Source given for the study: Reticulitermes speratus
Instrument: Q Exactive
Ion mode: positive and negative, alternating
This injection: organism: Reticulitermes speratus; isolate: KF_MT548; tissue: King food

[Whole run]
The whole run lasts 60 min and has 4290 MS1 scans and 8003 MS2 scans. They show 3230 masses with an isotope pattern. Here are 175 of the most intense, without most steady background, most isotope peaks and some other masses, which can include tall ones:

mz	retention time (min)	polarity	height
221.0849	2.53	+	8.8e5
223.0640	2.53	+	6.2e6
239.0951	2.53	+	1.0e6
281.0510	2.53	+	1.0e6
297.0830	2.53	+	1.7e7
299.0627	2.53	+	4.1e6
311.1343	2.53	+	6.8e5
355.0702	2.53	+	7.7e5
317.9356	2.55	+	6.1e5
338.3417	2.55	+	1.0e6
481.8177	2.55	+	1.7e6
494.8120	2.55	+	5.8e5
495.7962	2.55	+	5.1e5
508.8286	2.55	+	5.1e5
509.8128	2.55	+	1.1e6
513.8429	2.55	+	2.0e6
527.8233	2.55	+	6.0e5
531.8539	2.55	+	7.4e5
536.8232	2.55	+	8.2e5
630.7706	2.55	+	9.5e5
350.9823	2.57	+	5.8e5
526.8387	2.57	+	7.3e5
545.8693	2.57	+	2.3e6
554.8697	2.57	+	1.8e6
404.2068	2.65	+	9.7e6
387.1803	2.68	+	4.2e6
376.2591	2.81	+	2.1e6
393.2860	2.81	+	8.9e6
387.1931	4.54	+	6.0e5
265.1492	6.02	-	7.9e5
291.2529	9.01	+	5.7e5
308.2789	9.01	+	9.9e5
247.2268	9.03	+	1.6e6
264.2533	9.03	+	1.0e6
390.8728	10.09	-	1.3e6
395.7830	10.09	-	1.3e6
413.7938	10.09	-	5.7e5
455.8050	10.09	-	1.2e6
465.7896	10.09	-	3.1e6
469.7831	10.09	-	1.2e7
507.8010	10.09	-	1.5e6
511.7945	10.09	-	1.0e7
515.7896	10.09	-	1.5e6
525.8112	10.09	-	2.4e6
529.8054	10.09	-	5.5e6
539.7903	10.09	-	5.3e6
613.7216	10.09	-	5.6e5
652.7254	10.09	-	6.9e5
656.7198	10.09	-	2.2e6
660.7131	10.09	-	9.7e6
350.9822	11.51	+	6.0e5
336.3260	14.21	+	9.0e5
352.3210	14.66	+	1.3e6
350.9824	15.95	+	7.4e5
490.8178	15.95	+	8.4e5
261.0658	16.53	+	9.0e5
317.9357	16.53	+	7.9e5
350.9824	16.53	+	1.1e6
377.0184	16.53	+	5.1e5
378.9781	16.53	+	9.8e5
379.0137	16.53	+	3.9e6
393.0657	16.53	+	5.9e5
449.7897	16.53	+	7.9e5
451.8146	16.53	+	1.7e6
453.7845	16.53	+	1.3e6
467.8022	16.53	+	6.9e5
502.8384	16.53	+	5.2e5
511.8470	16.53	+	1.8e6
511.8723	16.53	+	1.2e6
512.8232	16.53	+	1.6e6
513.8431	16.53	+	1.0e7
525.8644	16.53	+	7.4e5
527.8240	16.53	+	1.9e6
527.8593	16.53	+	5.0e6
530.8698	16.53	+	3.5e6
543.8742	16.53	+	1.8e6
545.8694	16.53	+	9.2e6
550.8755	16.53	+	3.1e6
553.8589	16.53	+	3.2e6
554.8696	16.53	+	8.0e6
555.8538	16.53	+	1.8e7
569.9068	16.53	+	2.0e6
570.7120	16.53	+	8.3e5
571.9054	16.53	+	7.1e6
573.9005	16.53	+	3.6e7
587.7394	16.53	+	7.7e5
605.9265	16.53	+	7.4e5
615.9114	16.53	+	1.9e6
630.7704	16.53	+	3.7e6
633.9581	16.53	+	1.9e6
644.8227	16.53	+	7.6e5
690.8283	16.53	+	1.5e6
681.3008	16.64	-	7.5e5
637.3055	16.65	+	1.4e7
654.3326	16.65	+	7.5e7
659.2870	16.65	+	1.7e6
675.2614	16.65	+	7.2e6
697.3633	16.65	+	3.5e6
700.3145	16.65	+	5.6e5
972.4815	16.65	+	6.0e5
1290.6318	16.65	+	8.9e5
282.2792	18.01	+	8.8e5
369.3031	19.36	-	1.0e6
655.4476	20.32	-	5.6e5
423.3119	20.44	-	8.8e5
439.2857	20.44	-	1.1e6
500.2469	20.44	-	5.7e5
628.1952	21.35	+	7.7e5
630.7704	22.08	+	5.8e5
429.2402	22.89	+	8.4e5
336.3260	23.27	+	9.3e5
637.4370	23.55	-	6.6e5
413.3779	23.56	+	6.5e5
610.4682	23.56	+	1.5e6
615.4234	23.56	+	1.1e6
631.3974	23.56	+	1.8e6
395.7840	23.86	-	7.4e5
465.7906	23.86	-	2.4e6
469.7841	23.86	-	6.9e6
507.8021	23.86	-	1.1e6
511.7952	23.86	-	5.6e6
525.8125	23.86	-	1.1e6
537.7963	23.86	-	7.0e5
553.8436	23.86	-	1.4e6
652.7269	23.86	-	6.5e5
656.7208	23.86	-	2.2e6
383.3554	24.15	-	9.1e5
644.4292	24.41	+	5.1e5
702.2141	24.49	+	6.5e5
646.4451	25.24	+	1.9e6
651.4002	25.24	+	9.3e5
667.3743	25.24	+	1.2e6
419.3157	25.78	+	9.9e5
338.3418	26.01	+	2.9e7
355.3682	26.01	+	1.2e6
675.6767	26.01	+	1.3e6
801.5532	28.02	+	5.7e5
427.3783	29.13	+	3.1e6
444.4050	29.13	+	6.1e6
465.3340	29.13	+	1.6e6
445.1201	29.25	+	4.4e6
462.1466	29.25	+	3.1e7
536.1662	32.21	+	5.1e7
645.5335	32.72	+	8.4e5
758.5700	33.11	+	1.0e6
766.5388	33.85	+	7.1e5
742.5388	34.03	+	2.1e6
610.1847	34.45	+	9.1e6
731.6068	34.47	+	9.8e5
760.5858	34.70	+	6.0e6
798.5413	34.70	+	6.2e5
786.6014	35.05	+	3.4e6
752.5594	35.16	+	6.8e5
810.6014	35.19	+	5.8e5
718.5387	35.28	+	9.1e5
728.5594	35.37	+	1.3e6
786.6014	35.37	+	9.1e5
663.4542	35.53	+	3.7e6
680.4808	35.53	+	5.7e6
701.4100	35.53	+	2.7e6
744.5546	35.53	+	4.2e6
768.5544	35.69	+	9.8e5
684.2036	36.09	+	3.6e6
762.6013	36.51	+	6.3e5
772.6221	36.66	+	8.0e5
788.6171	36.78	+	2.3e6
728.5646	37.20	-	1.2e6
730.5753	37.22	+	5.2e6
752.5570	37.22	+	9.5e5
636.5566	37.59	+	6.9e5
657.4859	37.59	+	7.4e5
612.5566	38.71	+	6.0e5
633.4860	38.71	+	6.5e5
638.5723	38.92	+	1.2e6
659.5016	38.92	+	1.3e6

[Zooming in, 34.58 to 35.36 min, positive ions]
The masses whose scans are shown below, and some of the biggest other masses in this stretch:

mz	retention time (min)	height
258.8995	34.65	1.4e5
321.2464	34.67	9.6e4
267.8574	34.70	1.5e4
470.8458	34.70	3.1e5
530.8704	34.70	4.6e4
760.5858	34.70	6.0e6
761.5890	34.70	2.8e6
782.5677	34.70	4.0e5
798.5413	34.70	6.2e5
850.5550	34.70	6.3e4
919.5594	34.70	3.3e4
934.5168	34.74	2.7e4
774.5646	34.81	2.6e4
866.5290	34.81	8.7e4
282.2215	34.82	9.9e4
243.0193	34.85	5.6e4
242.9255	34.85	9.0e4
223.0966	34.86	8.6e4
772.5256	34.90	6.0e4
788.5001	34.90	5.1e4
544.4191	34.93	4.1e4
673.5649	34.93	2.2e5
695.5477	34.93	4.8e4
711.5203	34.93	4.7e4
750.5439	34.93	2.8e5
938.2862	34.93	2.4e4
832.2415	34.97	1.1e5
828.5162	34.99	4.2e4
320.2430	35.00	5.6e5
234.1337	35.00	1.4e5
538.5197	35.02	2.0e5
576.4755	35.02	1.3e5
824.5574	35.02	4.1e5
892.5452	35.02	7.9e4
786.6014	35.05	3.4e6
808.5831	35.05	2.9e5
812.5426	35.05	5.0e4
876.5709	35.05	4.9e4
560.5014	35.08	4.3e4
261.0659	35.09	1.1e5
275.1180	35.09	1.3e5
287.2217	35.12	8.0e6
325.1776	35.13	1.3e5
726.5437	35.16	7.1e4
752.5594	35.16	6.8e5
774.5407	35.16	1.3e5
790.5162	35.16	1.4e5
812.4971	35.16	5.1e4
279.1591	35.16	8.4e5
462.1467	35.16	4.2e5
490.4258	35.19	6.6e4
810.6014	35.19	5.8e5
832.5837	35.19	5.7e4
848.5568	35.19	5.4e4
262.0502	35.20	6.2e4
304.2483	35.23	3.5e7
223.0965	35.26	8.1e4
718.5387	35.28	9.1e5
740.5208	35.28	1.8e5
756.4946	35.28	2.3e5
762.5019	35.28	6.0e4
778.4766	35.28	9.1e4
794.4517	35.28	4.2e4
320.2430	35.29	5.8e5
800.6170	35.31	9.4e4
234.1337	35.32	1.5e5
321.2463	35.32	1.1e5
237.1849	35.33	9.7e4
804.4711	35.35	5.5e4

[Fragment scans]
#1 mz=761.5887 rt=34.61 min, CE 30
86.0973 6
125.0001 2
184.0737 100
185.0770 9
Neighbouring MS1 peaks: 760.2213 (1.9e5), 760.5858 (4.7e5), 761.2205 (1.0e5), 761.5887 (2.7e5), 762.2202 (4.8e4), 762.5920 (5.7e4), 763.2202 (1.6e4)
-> Probably PC 34:1, C42H82NO8P, as [M+H]+. What was isolated is the M+1 isotope of that ion.

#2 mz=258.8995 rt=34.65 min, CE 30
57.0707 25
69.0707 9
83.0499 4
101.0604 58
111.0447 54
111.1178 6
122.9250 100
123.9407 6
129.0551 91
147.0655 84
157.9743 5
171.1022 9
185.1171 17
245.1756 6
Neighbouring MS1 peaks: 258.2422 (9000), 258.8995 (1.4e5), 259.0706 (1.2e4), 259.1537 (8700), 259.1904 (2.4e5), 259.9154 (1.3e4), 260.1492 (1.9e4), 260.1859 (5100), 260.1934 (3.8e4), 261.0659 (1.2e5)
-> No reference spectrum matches. No confident formula. The spectrum may be mixed.

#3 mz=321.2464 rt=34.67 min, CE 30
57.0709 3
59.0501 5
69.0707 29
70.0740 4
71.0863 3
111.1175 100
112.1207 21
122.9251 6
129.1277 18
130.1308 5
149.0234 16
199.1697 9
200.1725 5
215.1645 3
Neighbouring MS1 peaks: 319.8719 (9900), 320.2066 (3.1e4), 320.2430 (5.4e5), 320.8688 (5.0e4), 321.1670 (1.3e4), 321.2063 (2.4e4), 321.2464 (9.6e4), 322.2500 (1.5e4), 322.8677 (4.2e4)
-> C16H34NO5+; most likely C16H30O5 as [M+NH4]+. No structure assigned. What was isolated is the M+1 isotope of that ion.

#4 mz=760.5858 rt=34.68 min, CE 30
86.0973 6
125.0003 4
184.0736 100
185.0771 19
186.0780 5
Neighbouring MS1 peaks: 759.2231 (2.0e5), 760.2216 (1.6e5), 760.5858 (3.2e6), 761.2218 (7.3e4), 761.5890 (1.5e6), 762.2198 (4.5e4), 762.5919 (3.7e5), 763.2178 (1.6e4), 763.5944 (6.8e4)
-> phosphatidylcholine; PC 34:1; C42H82NO8P; [M+H]+.
Peak assignments: m/z 86.0973 C5H12N+ | m/z 184.0736 C5H15NO4P+

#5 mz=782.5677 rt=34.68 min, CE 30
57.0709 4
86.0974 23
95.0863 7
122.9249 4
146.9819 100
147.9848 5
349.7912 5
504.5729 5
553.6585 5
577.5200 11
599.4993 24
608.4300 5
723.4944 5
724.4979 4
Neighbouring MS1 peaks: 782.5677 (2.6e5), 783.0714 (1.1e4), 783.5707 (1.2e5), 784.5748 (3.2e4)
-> Elutes with scan 4, and the two masses fit one molecule, C42H82NO8P, as [M+H]+ there and [M+Na]+ here. Probably PC 34:1, C42H82NO8P, as [M+Na]+.
Peak assignments: m/z 57.0709 C4H9+ | m/z 86.0974 C5H12N+ | m/z 95.0863 C7H11+ | m/z 146.9819 C2H5NaO4P+ | m/z 577.5200 C37H69O4+ | m/z 608.4300 C31H63NO8P+ | m/z 723.4944 C39H73NaO8P+ loss of C3H9N

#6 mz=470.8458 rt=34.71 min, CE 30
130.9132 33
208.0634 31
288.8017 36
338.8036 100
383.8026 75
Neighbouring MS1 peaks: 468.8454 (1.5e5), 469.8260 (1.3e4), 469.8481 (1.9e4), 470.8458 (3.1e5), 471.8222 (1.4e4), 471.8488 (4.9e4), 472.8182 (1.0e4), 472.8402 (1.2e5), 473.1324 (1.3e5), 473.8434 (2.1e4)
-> Reads as inorganic or metal-containing ion.

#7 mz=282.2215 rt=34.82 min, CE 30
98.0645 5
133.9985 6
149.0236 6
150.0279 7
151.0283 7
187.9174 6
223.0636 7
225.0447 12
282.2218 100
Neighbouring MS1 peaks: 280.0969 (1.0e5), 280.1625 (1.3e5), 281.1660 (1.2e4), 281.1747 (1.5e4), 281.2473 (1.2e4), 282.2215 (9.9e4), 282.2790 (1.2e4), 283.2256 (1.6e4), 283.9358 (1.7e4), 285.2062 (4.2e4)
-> Reads as siloxane background ion.

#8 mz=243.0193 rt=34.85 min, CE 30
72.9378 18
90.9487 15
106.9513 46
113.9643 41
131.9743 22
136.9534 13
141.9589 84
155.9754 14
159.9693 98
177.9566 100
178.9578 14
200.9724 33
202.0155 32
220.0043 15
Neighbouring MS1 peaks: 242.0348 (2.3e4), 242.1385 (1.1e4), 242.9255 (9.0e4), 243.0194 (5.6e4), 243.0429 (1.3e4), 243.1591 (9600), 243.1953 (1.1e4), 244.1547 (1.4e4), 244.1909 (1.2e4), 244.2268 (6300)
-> Reads as inorganic or metal-containing ion. The spectrum may be mixed.

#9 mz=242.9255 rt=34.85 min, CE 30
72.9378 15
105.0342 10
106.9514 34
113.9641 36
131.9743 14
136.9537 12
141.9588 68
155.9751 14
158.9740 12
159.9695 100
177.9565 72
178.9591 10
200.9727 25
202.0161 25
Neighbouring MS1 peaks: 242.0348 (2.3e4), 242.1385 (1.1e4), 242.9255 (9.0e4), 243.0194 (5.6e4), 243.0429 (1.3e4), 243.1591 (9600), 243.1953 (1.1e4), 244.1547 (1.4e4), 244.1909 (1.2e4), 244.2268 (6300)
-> Reads as inorganic or metal-containing ion. The spectrum may be mixed.

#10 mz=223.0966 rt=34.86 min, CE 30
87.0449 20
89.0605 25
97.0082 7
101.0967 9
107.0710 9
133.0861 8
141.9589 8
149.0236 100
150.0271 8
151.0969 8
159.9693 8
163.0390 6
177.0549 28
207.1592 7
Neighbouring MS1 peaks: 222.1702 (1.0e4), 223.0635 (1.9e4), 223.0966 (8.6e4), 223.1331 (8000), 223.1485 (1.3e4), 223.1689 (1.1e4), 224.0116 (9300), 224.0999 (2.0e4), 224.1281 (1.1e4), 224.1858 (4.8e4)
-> Likely Diethyl phthalate, CCOC(=O)c1ccccc1C(=O)OCC (C12H14O4, [M+H]+).
Ranked candidates for C12H14O4 [M+H]+: Diethyl phthalate, CCOC(=O)c1ccccc1C(=O)OCC (85%) | not listed (15%)
Peak assignments: m/z 87.0449 C4H7O2+ | m/z 89.0605 C4H9O2+ | m/z 107.0710 C4H11O3+ | m/z 149.0236 C8H5O3+ loss of C4H10O | m/z 163.0390 C9H7O3+ loss of C3H8O | m/z 177.0549 C10H9O3+ loss of C2H6O

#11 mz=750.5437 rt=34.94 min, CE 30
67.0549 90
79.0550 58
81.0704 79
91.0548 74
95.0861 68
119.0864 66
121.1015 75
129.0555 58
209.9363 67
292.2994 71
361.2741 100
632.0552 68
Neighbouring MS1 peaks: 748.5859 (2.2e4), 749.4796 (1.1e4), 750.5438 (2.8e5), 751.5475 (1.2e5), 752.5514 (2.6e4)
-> Tentative composition C43H77NO7P+.
Peak assignments: m/z 67.0549 C5H7+ | m/z 79.0550 C6H7+ | m/z 81.0704 C6H9+ | m/z 91.0548 C7H7+ | m/z 95.0861 C7H11+ | m/z 119.0864 C9H11+ | m/z 121.1015 C9H13+ | m/z 129.0555 C6H9O3+ | m/z 361.2741 C23H37O3+

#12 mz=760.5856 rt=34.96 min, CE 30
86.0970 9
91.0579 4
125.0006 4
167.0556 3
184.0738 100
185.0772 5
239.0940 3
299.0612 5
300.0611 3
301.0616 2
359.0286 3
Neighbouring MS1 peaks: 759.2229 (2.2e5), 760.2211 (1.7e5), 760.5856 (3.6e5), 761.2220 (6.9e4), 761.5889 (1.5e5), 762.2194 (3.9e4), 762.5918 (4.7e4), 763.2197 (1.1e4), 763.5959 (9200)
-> Lipid: PC 34:1 (C42H82NO8P, [M+H]+). Sum composition; the individual chains are not resolved.
Peak assignments: m/z 86.0970 C5H12N+ | m/z 184.0738 C5H15NO4P+

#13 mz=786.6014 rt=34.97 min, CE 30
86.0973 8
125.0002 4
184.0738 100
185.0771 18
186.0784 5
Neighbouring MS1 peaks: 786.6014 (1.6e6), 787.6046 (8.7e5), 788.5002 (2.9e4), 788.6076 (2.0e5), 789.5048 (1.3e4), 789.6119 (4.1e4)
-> Fragments are those of a phosphatidylcholine. Mass fits PC 36:2, C44H84NO8P, as [M+H]+.
Peak assignments: m/z 86.0973 C5H12N+ | m/z 184.0738 C5H15NO4P+

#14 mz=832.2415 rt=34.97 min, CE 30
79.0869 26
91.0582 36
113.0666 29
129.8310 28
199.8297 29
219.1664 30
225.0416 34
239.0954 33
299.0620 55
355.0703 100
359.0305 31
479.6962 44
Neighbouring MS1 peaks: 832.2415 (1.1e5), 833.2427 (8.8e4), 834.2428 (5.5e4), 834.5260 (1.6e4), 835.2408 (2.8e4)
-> Reads as siloxane background ion. A better scan would help confirm this.

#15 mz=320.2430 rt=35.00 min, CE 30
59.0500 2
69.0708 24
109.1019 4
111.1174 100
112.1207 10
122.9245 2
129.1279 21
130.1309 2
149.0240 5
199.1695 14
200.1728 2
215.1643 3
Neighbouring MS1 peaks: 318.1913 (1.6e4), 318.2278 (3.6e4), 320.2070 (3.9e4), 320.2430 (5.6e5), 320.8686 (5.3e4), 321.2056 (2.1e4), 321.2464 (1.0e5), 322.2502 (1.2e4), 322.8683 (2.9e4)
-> C16H34NO5+; most likely C16H30O5 as [M+NH4]+. No structure assigned.
Peak assignments: m/z 69.0708 C5H9+ | m/z 109.1019 C8H13+ | m/z 111.1174 C8H15+ | m/z 129.1279 C8H17O+ | m/z 199.1695 C12H23O2+

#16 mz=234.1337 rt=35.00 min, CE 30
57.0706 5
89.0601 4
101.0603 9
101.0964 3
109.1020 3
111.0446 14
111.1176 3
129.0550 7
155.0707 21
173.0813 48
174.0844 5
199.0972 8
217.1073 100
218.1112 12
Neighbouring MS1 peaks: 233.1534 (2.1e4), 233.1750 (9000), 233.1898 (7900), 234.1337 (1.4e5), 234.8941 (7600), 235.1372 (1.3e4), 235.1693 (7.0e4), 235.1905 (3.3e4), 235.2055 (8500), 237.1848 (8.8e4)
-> Ion formula C10H20NO5+; adduct and structure open.
Peak assignments: m/z 57.0706 C4H9+ | m/z 89.0601 C4H9O2+ | m/z 101.0603 C5H9O2+ | m/z 111.0446 C6H7O2+ | m/z 129.0550 C6H9O3+ | m/z 155.0707 C8H11O3+ | m/z 173.0813 C8H13O4+ loss of C2H7NO | m/z 199.0972 C10H15O4+ loss of H2O + NH3 | m/z 217.1073 C10H17O5+ loss of NH3

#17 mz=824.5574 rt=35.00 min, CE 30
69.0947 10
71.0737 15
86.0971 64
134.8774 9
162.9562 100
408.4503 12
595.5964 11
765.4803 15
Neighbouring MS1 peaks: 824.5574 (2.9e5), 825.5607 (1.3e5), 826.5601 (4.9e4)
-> Comes out with scan 13, and together they fit one molecule, C44H84NO8P, as [M+H]+ there and [M+K]+ here. Lipid PC 36:2 (C44H84NO8P, [M+K]+); chains and positions are not fixed. Another ion of the same compound would help confirm this.
Peak assignments: m/z 86.0971 C5H12N+ | m/z 162.9562 C2H5KO4P+

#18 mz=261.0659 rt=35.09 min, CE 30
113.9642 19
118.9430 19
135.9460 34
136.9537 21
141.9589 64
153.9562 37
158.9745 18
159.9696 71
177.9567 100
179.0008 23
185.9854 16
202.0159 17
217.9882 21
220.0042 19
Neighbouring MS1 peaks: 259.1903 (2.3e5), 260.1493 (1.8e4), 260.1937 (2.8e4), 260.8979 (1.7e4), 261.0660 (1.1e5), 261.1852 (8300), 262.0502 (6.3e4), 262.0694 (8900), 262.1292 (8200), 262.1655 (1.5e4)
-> Reads as iron adduct ion (FeC9H19NO4+). A better scan would help confirm this.

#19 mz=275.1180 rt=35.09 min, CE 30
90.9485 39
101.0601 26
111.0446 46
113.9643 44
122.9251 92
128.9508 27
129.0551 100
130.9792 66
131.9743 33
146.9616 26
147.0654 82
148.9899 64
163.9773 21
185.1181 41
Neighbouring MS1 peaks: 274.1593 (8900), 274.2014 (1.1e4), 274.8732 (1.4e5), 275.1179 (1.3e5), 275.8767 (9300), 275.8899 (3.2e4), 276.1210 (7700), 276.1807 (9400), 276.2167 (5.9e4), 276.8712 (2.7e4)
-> Reads as iron adduct ion (FeC12H24N2Na+). The spectrum may be mixed.

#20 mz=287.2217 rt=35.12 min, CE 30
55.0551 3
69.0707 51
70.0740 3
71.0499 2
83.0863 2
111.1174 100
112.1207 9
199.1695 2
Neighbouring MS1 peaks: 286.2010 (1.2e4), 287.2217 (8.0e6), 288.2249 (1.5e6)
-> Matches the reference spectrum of 2,2,4-Trimethyl-1,3-pentadienol diisobutyrate. Formula C16H30O4, ion [M+H]+, structure CC(C)C(=O)OCC(C)(C)C(OC(=O)C(C)C)C(C)C.
Peak assignments: m/z 55.0551 C4H7+ | m/z 69.0707 C5H9+ | m/z 71.0499 C4H7O+ (*C(=O)C(C)C) | m/z 111.1174 C8H15+

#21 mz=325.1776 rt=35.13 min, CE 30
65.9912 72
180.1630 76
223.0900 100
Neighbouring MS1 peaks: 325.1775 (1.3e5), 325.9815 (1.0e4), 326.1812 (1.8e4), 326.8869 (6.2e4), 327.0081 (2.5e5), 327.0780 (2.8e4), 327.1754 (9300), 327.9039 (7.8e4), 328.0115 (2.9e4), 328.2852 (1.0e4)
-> Ion formula C16H30KO4+; adduct and structure open. Another ion of the same compound would help confirm this.

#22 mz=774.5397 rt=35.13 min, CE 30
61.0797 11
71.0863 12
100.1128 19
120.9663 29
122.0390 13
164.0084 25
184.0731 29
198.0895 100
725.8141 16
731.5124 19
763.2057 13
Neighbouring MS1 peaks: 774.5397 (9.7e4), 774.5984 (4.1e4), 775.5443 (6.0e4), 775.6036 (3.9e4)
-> Tentative composition C43H78NNaO7P+. Another ion of the same compound would help confirm this.
Peak assignments: m/z 71.0863 C5H11+ | m/z 100.1128 C6H14N+ | m/z 164.0084 C2H8NNaO4P+

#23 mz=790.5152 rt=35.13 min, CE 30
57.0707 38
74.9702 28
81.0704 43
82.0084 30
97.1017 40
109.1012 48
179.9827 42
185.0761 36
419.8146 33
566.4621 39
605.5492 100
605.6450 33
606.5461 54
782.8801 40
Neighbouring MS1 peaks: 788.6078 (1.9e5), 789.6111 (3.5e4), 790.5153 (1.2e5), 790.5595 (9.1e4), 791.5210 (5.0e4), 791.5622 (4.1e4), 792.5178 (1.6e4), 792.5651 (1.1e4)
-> Elutes with scan 22, and the two masses fit one molecule, C43H78NO7P, as [M+Na]+ there and [M+K]+ here. So this ion is probably C43H78KNO7P+.
Peak assignments: m/z 57.0707 C4H9+ | m/z 81.0704 C6H9+ | m/z 97.1017 C7H13+ | m/z 109.1012 C8H13+ | m/z 179.9827 C2H8KNO4P+ | m/z 606.5461 C38H72NO4+

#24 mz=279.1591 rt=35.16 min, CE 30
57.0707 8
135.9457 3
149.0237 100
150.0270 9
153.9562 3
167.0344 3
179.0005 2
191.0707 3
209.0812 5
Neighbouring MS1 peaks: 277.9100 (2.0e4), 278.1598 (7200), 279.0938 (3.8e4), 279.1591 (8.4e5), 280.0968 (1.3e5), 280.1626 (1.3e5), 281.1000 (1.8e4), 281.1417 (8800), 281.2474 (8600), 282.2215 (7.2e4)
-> [M+H]+ of C16H22O4; a weak lead is Dibutyl phthalate, CCCCOC(=O)c1ccccc1C(=O)OCCCC or something close to it.
Peak assignments: m/z 57.0707 C4H9+ | m/z 149.0237 C8H5O3+ | m/z 209.0812 C11H13O4+ loss of C5H10

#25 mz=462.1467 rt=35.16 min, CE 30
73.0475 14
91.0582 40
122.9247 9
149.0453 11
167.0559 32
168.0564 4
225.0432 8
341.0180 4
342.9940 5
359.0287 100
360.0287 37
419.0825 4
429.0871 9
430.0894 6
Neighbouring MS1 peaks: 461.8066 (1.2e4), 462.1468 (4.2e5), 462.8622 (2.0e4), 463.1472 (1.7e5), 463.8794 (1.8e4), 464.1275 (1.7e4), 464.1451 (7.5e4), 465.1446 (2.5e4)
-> Reads as siloxane background ion.

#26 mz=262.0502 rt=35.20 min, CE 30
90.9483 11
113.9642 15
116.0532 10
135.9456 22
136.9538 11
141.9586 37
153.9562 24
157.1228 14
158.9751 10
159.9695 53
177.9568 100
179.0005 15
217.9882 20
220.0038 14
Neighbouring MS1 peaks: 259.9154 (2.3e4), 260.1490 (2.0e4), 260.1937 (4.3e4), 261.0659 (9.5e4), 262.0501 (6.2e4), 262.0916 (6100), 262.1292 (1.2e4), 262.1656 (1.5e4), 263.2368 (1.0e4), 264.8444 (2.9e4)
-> Reads as iron adduct ion (FeC9H18O5+).

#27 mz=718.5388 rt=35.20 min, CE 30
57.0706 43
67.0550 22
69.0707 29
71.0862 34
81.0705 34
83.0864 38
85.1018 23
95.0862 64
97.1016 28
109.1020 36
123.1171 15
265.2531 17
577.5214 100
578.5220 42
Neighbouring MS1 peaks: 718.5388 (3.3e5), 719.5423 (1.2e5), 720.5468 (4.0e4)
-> Lipid: PE 34:1 (C39H76NO8P, [M+H]+).
Peak assignments: m/z 57.0706 C4H9+ | m/z 67.0550 C5H7+ | m/z 69.0707 C5H9+ | m/z 71.0862 C5H11+ | m/z 81.0705 C6H9+ | m/z 83.0864 C6H11+ | m/z 85.1018 C6H13+ | m/z 95.0862 C7H11+ | m/z 97.1016 C7H13+ | m/z 109.1020 C8H13+ | m/z 123.1171 C9H15+ | m/z 265.2531 C18H33O+ | m/z 577.5214 C37H69O4+

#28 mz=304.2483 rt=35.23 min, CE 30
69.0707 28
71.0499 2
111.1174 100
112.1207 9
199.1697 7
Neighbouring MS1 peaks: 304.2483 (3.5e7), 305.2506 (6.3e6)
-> Likely 2,2,4-Trimethyl-1,3-pentadienol diisobutyrate, CC(C)C(=O)OCC(C)(C)C(OC(=O)C(C)C)C(C)C (C16H30O4, [M+NH4]+).
Ranked candidates for C16H30O4 [M+NH4]+: 2,2,4-Trimethyl-1,3-pentadienol diisobutyrate, CC(C)C(=O)OCC(C)(C)C(OC(=O)C(C)C)C(C)C (87%) | (3-butanoyloxy-2,2,4-trimethylpentyl) butanoate, CCCC(=O)OCC(C)(C)C(OC(=O)CCC)C(C)C (4%) | not listed (9%)
Peak assignments: m/z 69.0707 C5H9+ | m/z 111.1174 C8H15+ | m/z 199.1697 C12H23O2+

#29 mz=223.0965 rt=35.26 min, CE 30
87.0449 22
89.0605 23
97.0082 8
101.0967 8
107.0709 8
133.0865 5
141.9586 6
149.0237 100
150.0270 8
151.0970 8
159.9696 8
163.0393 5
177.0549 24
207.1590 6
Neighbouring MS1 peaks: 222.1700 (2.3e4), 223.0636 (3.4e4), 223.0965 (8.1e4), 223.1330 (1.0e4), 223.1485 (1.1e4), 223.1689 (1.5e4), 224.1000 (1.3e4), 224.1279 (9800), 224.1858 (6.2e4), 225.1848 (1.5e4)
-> Likely Diethyl phthalate, CCOC(=O)c1ccccc1C(=O)OCC (C12H14O4, [M+H]+).
Ranked candidates for C12H14O4 [M+H]+: Diethyl phthalate, CCOC(=O)c1ccccc1C(=O)OCC (85%) | not listed (15%)
Peak assignments: m/z 87.0449 C4H7O2+ | m/z 89.0605 C4H9O2+ | m/z 107.0709 C4H11O3+ | m/z 149.0237 C8H5O3+ loss of C4H10O | m/z 163.0393 C9H7O3+ loss of C3H8O | m/z 177.0549 C10H9O3+ loss of C2H6O

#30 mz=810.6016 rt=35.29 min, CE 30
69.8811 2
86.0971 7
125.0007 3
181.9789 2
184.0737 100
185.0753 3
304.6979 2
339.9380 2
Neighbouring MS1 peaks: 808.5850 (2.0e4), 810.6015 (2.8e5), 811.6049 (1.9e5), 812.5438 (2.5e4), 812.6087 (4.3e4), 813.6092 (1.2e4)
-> Fragments are those of a phosphatidylcholine. Mass fits PC 38:4, C46H84NO8P, as [M+H]+. Only the total of carbons and double bonds is known.
Peak assignments: m/z 86.0971 C5H12N+ | m/z 184.0737 C5H15NO4P+

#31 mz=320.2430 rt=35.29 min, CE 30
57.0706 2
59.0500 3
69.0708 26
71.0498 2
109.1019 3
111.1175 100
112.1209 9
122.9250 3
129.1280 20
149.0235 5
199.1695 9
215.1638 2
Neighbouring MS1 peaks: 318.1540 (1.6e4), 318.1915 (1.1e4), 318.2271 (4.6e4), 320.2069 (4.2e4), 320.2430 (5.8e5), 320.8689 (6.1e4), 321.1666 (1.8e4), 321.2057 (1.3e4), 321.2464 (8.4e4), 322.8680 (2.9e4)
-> C16H34NO5+; most likely C16H30O5 as [M+NH4]+. No structure assigned.
Peak assignments: m/z 69.0708 C5H9+ | m/z 111.1175 C8H15+ | m/z 129.1280 C8H17O+ | m/z 199.1695 C12H23O2+

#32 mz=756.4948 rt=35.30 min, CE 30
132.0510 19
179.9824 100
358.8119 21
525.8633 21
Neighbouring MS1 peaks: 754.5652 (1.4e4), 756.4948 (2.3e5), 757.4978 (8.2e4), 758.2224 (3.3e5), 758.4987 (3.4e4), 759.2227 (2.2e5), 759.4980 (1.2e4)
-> Comes out with scan 27, and together they fit one molecule, C39H76NO8P, as [M+H]+ there and [M+K]+ here. Probably PE 34:1, C39H76NO8P, as [M+K]+. Another ion of the same compound would help confirm this.
Peak assignments: m/z 179.9824 C2H8KNO4P+

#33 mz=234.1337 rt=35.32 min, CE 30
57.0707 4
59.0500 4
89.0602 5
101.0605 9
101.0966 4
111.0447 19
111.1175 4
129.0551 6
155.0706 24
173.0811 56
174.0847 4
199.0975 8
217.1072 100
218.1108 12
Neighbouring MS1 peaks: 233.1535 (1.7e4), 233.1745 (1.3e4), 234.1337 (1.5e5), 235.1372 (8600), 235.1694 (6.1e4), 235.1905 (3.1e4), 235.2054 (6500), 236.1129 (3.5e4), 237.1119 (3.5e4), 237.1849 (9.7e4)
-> Ion formula C10H20NO5+; adduct and structure open.
Peak assignments: m/z 57.0707 C4H9+ | m/z 89.0602 C4H9O2+ | m/z 101.0605 C5H9O2+ | m/z 111.0447 C6H7O2+ | m/z 111.1175 C8H15+ | m/z 129.0551 C6H9O3+ | m/z 155.0706 C8H11O3+ | m/z 173.0811 C8H13O4+ loss of C2H7NO | m/z 199.0975 C10H15O4+ loss of H2O + NH3 | m/z 217.1072 C10H17O5+ loss of NH3

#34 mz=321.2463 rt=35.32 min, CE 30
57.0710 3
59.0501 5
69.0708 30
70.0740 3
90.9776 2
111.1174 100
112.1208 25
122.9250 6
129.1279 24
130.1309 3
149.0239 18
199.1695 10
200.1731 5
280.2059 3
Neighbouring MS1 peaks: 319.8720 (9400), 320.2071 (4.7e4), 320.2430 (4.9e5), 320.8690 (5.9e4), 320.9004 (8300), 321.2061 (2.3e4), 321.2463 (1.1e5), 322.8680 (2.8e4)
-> C16H34NO5+; most likely C16H30O5 as [M+NH4]+. No structure assigned. What was isolated is the M+1 isotope of that ion.

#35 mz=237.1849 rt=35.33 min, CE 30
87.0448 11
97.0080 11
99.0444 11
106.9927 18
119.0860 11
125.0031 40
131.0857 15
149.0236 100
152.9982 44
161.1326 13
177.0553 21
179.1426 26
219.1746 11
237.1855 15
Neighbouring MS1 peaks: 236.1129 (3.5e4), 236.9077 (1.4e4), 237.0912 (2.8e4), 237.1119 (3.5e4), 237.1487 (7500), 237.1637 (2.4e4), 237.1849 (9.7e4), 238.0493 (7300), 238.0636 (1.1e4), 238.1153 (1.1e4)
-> C15H25O2+; most likely C15H24O2 as [M+H]+. No structure assigned. Some main peaks are unassigned, so the spectrum may be mixed. The spectrum may be mixed.

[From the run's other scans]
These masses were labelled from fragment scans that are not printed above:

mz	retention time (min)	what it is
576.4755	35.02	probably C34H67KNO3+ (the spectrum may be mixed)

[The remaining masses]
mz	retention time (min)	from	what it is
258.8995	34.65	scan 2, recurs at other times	not assigned (perhaps background, or a peak's tail)
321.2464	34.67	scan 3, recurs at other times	perhaps an isotope peak of C16H34NO5+ (perhaps background, or a peak's tail)
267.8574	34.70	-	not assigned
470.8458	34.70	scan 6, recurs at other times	probably an inorganic or metal-containing ion (perhaps background, or a peak's tail)
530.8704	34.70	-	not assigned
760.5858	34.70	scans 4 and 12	PC 34:1, C42H82NO8P [M+H]+
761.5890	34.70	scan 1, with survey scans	probably an isotope peak of 760.5858
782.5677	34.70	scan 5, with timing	probably [M+Na]+ of the molecule that gives 760.5858 (PC 34:1)
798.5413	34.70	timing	probably [M+K]+ of the molecule that gives 760.5858 (PC 34:1)
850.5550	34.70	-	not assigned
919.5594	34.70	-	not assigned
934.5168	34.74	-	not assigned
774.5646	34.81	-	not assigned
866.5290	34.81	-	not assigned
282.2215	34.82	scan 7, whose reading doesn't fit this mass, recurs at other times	not assigned (perhaps background, or a peak's tail)
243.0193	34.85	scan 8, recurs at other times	probably an inorganic or metal-containing ion (perhaps background, or a peak's tail)
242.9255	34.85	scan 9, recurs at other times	probably an inorganic or metal-containing ion (perhaps background, or a peak's tail)
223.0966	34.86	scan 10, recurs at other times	likely Diethyl phthalate, C12H14O4 [M+H]+, usually a lab contaminant (perhaps background, or a peak's tail)
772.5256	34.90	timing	probably [M+Na]+ of the molecule that gives 750.5439 (tentatively C43H76NO7P)
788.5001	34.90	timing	probably [M+K]+ of the molecule that gives 750.5439 (tentatively C43H76NO7P)
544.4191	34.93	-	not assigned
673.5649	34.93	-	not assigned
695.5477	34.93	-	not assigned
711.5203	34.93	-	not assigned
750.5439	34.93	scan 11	tentatively C43H77NO7P+, which with 772.5256 and 788.5001 fits [M+H]+ of C43H76NO7P
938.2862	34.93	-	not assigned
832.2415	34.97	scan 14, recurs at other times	probably a siloxane background ion (perhaps background, or a peak's tail)
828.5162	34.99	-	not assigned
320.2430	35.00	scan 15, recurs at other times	probably C16H30O5 [M+NH4]+ (perhaps background, or a peak's tail)
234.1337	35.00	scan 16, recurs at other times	C10H20NO5+ (perhaps background, or a peak's tail)
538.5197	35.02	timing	probably [M+H]+ of the molecule that gives 576.4755 (C34H67NO3)
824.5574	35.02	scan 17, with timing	probably [M+K]+ of the molecule that gives 786.6014 (PC 36:2)
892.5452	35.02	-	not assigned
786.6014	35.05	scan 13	PC 36:2, C44H84NO8P [M+H]+
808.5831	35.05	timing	probably [M+Na]+ of the molecule that gives 786.6014 (PC 36:2)
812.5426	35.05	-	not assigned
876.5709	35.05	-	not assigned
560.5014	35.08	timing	probably [M+Na]+ of the molecule that gives 576.4755 (C34H67NO3)
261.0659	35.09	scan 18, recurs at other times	probably an iron adduct ion (perhaps background, or a peak's tail)
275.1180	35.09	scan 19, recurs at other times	probably an iron adduct ion (perhaps background, or a peak's tail)
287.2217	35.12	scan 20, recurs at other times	putatively 2,2,4-Trimethyl-1,3-pentadienol diisobutyrate, C16H30O4 [M+H]+, usually a lab contaminant (perhaps background, or a peak's tail)
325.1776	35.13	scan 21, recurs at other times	probably C16H30KO4+ (perhaps background, or a peak's tail)
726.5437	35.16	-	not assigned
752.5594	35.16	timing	probably [M+H]+ of the molecule that gives 790.5162 (tentatively C43H78NO7P)
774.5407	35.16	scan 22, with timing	probably [M+Na]+ of the molecule that gives 790.5162 (tentatively C43H78NO7P)
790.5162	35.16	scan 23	tentatively C43H78KNO7P+, which with 752.5594 and 774.5407 fits [M+K]+ of C43H78NO7P
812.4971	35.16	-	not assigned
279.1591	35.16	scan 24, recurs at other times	tentatively Dibutyl phthalate or an isomer, C16H22O4 [M+H]+, usually a lab contaminant (perhaps background, or a peak's tail)
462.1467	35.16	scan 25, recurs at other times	probably a siloxane background ion (perhaps background, or a peak's tail)
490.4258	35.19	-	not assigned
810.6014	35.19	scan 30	PC 38:4, C46H84NO8P [M+H]+
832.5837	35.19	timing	probably [M+Na]+ of the molecule that gives 810.6014 (PC 38:4)
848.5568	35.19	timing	probably [M+K]+ of the molecule that gives 810.6014 (PC 38:4)
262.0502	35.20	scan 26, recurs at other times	probably an iron adduct ion (perhaps background, or a peak's tail)
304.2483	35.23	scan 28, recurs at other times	likely 2,2,4-Trimethyl-1,3-pentadienol diisobutyrate, C16H30O4 [M+NH4]+, usually a lab contaminant (perhaps background, or a peak's tail)
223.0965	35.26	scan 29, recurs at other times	likely Diethyl phthalate, C12H14O4 [M+H]+, usually a lab contaminant (perhaps background, or a peak's tail)
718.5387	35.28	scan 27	PE 34:1, C39H76NO8P [M+H]+
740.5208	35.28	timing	probably [M+Na]+ of the molecule that gives 718.5387 (PE 34:1)
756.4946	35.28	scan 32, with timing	probably [M+K]+ of the molecule that gives 718.5387 (PE 34:1)
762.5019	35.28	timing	probably [M+2Na-H]+ of the molecule that gives 718.5387 (PE 34:1)
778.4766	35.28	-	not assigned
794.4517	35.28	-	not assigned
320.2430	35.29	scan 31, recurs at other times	probably C16H30O5 [M+NH4]+ (perhaps background, or a peak's tail)
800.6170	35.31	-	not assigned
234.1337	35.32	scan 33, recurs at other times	C10H20NO5+ (perhaps background, or a peak's tail)
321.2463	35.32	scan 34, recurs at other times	perhaps an isotope peak of C16H34NO5+ (perhaps background, or a peak's tail)
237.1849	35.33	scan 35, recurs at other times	probably C15H24O2 [M+H]+ (the spectrum may be mixed) (perhaps background, or a peak's tail)
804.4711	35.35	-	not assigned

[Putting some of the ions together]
- At 34.70 min, 3 masses probably come from one molecule, PC 34:1 (C42H82NO8P): 760.5858 [M+H]+, 782.5677 [M+Na]+ and 798.5413 [M+K]+.
- At 34.93 min, 3 masses probably come from one molecule, C43H76NO7P: 750.5439 [M+H]+, 772.5256 [M+Na]+ and 788.5001 [M+K]+.
- At 35.02 min, 3 masses probably come from one molecule, C34H67NO3: 576.4755 [M+K]+, 538.5197 [M+H]+ and 560.5014 [M+Na]+.
- At 35.05 min, 3 masses probably come from one molecule, PC 36:2 (C44H84NO8P): 786.6014 [M+H]+, 808.5831 [M+Na]+ and 824.5574 [M+K]+.
- At 35.16 min, 3 masses probably come from one molecule, C43H78NO7P: 790.5162 [M+K]+, 752.5594 [M+H]+ and 774.5407 [M+Na]+.
- At 35.19 min, 3 masses probably come from one molecule, PC 38:4 (C46H84NO8P): 810.6014 [M+H]+, 832.5837 [M+Na]+ and 848.5568 [M+K]+.
- At 35.28 min, 4 masses probably come from one molecule, PE 34:1 (C39H76NO8P): 718.5387 [M+H]+, 740.5208 [M+Na]+, 756.4946 [M+K]+ and 762.5019 [M+2Na-H]+.